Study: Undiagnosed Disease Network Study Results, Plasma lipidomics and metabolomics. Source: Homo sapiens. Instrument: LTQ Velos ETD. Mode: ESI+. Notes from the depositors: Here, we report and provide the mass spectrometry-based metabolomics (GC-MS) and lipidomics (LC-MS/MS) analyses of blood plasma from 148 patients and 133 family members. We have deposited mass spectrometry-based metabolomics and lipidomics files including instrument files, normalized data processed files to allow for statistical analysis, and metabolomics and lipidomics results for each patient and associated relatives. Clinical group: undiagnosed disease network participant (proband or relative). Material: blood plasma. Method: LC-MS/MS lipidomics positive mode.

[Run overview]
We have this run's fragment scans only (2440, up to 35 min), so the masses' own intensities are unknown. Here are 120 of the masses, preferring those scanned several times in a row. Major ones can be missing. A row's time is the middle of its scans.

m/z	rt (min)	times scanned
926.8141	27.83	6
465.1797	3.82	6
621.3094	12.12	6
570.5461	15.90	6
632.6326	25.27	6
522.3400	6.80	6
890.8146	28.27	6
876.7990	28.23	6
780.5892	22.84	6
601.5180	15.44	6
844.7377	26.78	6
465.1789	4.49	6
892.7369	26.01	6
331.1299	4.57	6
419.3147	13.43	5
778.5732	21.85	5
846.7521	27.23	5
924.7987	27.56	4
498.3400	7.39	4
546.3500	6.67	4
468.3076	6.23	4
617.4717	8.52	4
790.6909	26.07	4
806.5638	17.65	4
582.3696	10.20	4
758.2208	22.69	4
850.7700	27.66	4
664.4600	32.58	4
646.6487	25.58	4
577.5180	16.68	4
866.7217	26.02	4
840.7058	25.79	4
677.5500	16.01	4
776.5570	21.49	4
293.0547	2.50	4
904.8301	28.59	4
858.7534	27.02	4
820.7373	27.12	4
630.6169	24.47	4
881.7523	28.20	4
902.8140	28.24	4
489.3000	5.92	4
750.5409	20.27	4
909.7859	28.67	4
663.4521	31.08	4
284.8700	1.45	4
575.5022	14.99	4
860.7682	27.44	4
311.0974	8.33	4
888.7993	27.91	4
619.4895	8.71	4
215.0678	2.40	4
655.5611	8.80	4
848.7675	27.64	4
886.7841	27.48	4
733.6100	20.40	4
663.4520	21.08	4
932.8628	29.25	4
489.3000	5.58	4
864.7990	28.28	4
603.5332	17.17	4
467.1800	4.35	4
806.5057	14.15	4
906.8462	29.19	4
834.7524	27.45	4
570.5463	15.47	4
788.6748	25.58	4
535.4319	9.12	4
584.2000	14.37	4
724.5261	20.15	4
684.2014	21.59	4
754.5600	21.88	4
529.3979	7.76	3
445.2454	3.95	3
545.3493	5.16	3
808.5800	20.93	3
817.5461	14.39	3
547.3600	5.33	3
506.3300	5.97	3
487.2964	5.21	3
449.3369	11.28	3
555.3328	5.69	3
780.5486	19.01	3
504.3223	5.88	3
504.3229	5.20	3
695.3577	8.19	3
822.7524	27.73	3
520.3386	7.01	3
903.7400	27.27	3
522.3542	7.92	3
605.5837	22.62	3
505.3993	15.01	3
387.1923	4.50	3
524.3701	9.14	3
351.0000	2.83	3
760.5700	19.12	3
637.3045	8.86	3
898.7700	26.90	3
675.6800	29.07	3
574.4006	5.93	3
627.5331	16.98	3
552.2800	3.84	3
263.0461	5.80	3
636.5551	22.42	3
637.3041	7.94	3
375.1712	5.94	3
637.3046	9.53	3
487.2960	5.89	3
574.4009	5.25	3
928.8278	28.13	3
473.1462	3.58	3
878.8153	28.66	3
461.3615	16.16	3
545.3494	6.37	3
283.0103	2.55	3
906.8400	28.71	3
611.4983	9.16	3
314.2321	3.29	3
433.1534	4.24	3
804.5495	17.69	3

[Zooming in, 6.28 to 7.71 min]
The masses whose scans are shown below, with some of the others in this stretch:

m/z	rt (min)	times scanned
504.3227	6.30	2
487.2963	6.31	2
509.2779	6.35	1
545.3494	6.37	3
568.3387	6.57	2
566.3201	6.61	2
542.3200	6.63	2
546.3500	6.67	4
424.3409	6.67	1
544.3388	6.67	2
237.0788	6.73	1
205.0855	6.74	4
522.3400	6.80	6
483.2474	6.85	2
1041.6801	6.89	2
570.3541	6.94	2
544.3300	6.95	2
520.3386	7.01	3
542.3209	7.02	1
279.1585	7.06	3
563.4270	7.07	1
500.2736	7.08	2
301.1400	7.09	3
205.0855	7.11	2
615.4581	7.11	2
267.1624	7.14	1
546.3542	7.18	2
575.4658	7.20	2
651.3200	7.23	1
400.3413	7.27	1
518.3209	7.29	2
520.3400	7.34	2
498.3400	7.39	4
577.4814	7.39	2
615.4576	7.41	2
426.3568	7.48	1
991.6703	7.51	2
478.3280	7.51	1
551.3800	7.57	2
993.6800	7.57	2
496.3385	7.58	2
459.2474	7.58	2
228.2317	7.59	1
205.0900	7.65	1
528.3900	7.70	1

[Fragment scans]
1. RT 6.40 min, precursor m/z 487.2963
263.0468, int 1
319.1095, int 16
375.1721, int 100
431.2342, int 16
[M+H]+ of C29H43O4P; best candidate, uncertain: CC(C)(C)c1cc2c(c(C(C)(C)C)c1)OP(=O)(O)Oc1c(cc(C(C)(C)C)cc1C(C)(C)C)C2.
Peaks:
  319.1095: C17H20O4P+
  375.1721: C21H28O4P+
  431.2342: C25H36O4P+
Ranked candidates for C29H43O4P [M+H]+:
  0.53 CC(C)(C)c1cc2c(c(C(C)(C)C)c1)OP(=O)(O)Oc1c(cc(C(C)(C)C)cc1C(C)(C)C)C2
  0.04 CC(C)(C)c1ccc2c(C(C)(C)C)c1Cc1c(C(C)(C)C)ccc(c1C(C)(C)C)OP(=O)(O)O2
  0.04 COP1(=O)Oc2c(cc(C(C)(C)C)cc2C(C)(C)C)-c2cc(C(C)(C)C)cc(C(C)(C)C)c2O1
  0.04 CC(C)(C)c1cc2c(c(C(C)(C)C)c1)Cc1c(cc(C(C)(C)C)cc1C(C)(C)C)OP(=O)(O)O2
  0.35 none of these

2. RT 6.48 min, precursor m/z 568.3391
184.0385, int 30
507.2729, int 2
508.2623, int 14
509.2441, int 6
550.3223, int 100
Composition C30H51NO7P+; not identified further. A better scan would help confirm this.

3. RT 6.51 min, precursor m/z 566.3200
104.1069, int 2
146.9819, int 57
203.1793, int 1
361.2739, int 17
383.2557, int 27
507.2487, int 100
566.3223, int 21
Probably LPC 20:4, C28H50NO7P, as [M+Na]+.
Peaks:
  146.9819: C2H5NaO4P+
  361.2739: C23H37O3+
  507.2487: C25H41NaO7P+
  566.3223: C28H50NNaO7P+ precursor

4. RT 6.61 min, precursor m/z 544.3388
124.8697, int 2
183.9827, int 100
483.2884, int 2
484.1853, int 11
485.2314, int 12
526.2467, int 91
Elutes with scan 3, and together they fit one molecule, C28H50NO7P, as [M+Na]+ there and [M+H]+ here. So this ion is probably C28H51NO7P+.

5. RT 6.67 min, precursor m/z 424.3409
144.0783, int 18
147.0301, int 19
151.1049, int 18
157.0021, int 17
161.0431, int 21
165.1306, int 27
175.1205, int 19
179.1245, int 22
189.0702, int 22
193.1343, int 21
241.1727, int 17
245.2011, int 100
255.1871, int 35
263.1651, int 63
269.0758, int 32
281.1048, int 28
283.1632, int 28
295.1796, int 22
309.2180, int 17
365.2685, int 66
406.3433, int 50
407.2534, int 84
Ion formula probably C25H46NO4+.

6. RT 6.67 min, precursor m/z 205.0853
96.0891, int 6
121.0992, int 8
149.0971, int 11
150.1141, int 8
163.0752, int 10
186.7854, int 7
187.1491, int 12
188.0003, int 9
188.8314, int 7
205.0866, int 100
Ion formula probably C12H13O3+. A better scan would help confirm this.

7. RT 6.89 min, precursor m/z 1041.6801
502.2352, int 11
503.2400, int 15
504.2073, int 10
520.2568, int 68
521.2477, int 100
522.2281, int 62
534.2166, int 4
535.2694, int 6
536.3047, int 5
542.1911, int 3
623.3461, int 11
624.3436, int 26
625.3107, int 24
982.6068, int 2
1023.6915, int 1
Ion formula probably C52H101N2O14P2+. The selected precursor is its M+2 isotope peak.

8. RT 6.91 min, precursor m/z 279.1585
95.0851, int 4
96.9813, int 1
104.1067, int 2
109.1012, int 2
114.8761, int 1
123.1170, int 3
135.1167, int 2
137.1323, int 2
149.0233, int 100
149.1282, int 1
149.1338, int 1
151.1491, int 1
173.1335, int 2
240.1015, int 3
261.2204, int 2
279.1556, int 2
Tentatively Dibutyl phthalate, CCCCOC(=O)c1ccccc1C(=O)OCCCC or a related isomer (C16H22O4, [M+H]+).
Peaks:
  149.0233: C8H5O3+
  279.1556: C16H23O4+ precursor

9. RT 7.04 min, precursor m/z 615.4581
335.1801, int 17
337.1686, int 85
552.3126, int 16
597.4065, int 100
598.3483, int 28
Ion formula probably C36H64NaO6+.

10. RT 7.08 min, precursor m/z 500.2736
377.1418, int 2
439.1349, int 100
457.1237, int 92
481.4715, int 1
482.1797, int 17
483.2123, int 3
Composition C23H44NNaO7P+; not identified further. A better scan would help confirm this. Some main peaks are unassigned, so the spectrum may be mixed.

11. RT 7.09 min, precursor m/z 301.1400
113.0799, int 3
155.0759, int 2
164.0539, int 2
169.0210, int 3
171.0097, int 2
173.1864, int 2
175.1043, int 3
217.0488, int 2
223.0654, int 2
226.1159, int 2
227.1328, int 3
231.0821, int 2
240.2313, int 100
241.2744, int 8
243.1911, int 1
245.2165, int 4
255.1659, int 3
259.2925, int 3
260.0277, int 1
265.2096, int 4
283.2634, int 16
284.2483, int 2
Composition C16H22NaO4+; not identified further. Another ion of the same compound would help confirm this.

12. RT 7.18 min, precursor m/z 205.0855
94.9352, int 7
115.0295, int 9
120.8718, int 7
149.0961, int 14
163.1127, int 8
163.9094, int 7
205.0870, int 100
Ion formula probably C12H13O3+.

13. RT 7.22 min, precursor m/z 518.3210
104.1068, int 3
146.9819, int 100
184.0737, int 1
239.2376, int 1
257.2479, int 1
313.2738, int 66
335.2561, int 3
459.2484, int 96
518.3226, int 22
Tentatively the lipid LPC 16:0 (C24H50NO7P, [M+Na]+).
Peaks:
  146.9819: C2H5NaO4P+
  313.2738: C19H37O3+
  459.2484: C21H41NaO7P+
  518.3226: C24H50NNaO7P+ precursor

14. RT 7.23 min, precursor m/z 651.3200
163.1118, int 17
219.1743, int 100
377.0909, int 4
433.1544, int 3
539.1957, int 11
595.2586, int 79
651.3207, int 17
Ranked ion formulas (unconfirmed): C30H51O15+ 0.84. Top candidate: [M+H]+ of C30H50O15. If C30H51O15+: peaks explained: 595.2586 C26H43O15+, 539.1957 C22H35O15+, 377.0909 C11H21O14+, 219.1743 C15H23O+, 163.1118 C11H15O+. Precursor loses C4H8 to 595.2586.

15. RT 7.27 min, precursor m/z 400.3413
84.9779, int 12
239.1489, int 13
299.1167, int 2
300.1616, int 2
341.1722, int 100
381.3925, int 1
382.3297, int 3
Composition C23H46NO4+; not identified further. Some main peaks are unassigned, so the spectrum may be mixed.

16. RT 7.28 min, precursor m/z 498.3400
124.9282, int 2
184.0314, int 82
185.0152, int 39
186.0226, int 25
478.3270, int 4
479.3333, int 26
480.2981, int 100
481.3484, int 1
Ion formula probably C27H48NO7+. A better scan would help confirm this. Some main peaks are unassigned, so the spectrum may be mixed.

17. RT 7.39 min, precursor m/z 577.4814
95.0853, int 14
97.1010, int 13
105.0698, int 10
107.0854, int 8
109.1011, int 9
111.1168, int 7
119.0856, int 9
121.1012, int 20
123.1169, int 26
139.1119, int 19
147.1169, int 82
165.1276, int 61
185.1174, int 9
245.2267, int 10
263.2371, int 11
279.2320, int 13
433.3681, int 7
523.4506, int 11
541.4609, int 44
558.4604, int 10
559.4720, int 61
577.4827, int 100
Ion formula probably C36H65O5+. A better scan would help confirm this.
Peaks:
  95.0853: C7H11+
  97.1010: C7H13+
  105.0698: C8H9+
  107.0854: C8H11+
  109.1011: C8H13+
  111.1168: C8H15+
  119.0856: C9H11+
  121.1012: C9H13+
  123.1169: C9H15+
  139.1119: C9H15O+
  147.1169: C11H15+
  165.1276: C11H17O+
  185.1174: C10H17O3+
  245.2267: C18H29+
  263.2371: C18H31O+
  279.2320: C18H31O2+
  433.3681: C28H49O3+
  523.4506: C36H59O2+
  541.4609: C36H61O3+
  559.4720: C36H63O4+
  577.4827: C36H65O5+ precursor

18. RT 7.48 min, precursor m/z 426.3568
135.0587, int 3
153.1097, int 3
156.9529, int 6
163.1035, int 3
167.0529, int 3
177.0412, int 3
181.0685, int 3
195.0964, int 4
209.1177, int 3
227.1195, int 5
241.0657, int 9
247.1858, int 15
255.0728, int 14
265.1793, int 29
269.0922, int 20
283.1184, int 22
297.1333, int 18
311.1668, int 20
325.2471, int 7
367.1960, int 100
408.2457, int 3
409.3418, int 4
Composition C25H48NO4+; not identified further. A better scan would help confirm this. Some main peaks are unassigned, so the spectrum may be mixed.

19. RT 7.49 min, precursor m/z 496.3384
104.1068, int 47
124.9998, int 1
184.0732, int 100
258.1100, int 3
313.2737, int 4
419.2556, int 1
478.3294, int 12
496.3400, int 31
Fragments are those of a lysophosphatidylcholine. Mass fits LPC 16:0, C24H50NO7P, as [M+H]+.
Peaks:
  104.1068: C5H14NO+
  184.0732: C5H15NO4P+
  478.3294: C24H49NO6P+
  496.3400: C24H51NO7P+ precursor

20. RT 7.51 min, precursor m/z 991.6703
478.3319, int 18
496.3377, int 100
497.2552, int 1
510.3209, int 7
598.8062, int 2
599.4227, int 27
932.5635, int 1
Elutes with scan 19, and together they fit one molecule, C24H50NO7P, as [M+H]+ there and [2M+H]+ here. That would make the ion C48H101N2O14P2+.
Peaks:
  478.3319: C31H44NO3+
  510.3209: C31H44NO5+

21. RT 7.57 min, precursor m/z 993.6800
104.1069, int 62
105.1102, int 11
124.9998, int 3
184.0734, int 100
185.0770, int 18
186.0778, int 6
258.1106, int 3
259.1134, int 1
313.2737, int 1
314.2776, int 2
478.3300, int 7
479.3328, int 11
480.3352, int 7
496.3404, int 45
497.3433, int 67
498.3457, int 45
Ion formula probably C48H101N2O14P2+. The selected precursor is its M+2 isotope peak.

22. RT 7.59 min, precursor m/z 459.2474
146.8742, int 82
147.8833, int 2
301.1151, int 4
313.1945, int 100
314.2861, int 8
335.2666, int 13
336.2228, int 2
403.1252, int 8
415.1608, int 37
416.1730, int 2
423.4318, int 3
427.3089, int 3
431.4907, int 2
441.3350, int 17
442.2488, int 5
Ion formula probably C21H41NaO7P+. A better scan would help confirm this.

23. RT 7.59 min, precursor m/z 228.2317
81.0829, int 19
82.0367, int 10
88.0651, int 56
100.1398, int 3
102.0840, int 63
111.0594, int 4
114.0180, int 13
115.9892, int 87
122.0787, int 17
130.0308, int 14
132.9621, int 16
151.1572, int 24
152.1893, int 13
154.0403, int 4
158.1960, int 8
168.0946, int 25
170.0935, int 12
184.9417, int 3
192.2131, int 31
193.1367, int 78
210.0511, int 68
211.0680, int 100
Ion formula probably C14H30NO+. A better scan would help confirm this. Some main peaks are unassigned, so the spectrum may be mixed.

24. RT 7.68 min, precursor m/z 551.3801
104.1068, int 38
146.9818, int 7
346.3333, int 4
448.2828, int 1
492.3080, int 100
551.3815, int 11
Precursor loses C3H9N to 492.3080. Low-mass fragments fit 104.1068 C5H14NO+. Possible markers: 104.1068 (choline).

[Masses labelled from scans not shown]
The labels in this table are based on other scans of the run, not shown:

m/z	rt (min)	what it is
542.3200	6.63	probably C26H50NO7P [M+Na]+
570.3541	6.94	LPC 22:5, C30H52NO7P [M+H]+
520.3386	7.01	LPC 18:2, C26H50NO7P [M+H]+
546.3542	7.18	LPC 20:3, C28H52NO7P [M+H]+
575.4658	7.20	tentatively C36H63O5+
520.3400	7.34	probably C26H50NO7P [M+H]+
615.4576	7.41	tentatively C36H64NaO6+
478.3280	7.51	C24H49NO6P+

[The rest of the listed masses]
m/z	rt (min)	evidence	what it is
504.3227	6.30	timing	probably [M+NH4]+ of the molecule that gives 487.2963 (C29H43O4P), usually a lab contaminant
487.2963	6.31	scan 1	tentatively CC(C)(C)c1cc2c(c(C(C)(C)C)c1)OP(=O)(O)Oc1c(cc(C(C)(C)C)cc1C(C)(C)C)C2, C29H43O4P [M+H]+, usually a lab contaminant
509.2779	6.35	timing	probably [M+Na]+ of the molecule that gives 487.2963 (C29H43O4P), usually a lab contaminant
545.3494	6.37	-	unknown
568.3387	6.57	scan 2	probably C30H51NO7P+
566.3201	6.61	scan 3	likely LPC 20:4, C28H50NO7P [M+Na]+
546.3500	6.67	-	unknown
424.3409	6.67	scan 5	tentatively C25H46NO4+
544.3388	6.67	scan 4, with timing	probably [M+H]+ of the molecule that gives 566.3201 (likely LPC 20:4)
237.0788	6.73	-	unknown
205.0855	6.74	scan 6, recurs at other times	tentatively C12H13O3+ (perhaps background, or a peak's tail)
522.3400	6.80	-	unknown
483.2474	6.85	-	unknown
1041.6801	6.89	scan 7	perhaps an isotope peak of C52H101N2O14P2+
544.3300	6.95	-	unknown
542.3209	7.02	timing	probably [M+Na]+ of the molecule that gives 520.3386 (LPC 18:2)
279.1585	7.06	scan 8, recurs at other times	tentatively Dibutyl phthalate or an isomer, C16H22O4 [M+H]+, usually a lab contaminant (perhaps background, or a peak's tail)
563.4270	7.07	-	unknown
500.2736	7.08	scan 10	probably C23H44NNaO7P+ (the spectrum may be mixed)
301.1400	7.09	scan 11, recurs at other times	probably C16H22NaO4+ (perhaps background, or a peak's tail)
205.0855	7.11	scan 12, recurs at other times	tentatively C12H13O3+ (perhaps background, or a peak's tail)
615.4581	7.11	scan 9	tentatively C36H64NaO6+
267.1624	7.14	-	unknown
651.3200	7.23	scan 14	unknown
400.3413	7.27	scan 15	probably C23H46NO4+ (the spectrum may be mixed)
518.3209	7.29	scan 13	tentatively LPC 16:0, C24H50NO7P [M+Na]+
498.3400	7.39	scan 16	tentatively C27H48NO7+ (the spectrum may be mixed)
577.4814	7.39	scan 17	tentatively C36H65O5+
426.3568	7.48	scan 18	probably C25H48NO4+ (the spectrum may be mixed)
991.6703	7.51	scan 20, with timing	probably [2M+H]+ of the molecule that gives 496.3385 (LPC 16:0)
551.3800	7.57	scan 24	unknown
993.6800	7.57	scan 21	perhaps an isotope peak of C48H101N2O14P2+
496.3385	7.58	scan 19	LPC 16:0, C24H50NO7P [M+H]+
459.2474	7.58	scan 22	tentatively C21H41NaO7P+
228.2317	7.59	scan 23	tentatively C14H30NO+ (the spectrum may be mixed)
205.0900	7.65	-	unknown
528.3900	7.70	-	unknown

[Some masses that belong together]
- At 6.31 min, 3 masses probably come from one molecule, tentatively CC(C)(C)c1cc2c(c(C(C)(C)C)c1)OP(=O)(O)Oc1c(cc(C(C)(C)C)cc1C(C)(C)C)C2 (C29H43O4P), usually a lab contaminant: 487.2963 [M+H]+, 509.2779 [M+Na]+ and 504.3227 [M+NH4]+.
- At 6.61 min, 2 masses probably come from one molecule, likely LPC 20:4 (C28H50NO7P): 566.3201 [M+Na]+ and 544.3388 [M+H]+.
- At 7.01 min, 2 masses probably come from one molecule, LPC 18:2 (C26H50NO7P): 520.3386 [M+H]+ and 542.3209 [M+Na]+.
- At 7.58 min, 2 masses probably come from one molecule, LPC 16:0 (C24H50NO7P): 496.3385 [M+H]+ and 991.6703 [2M+H]+.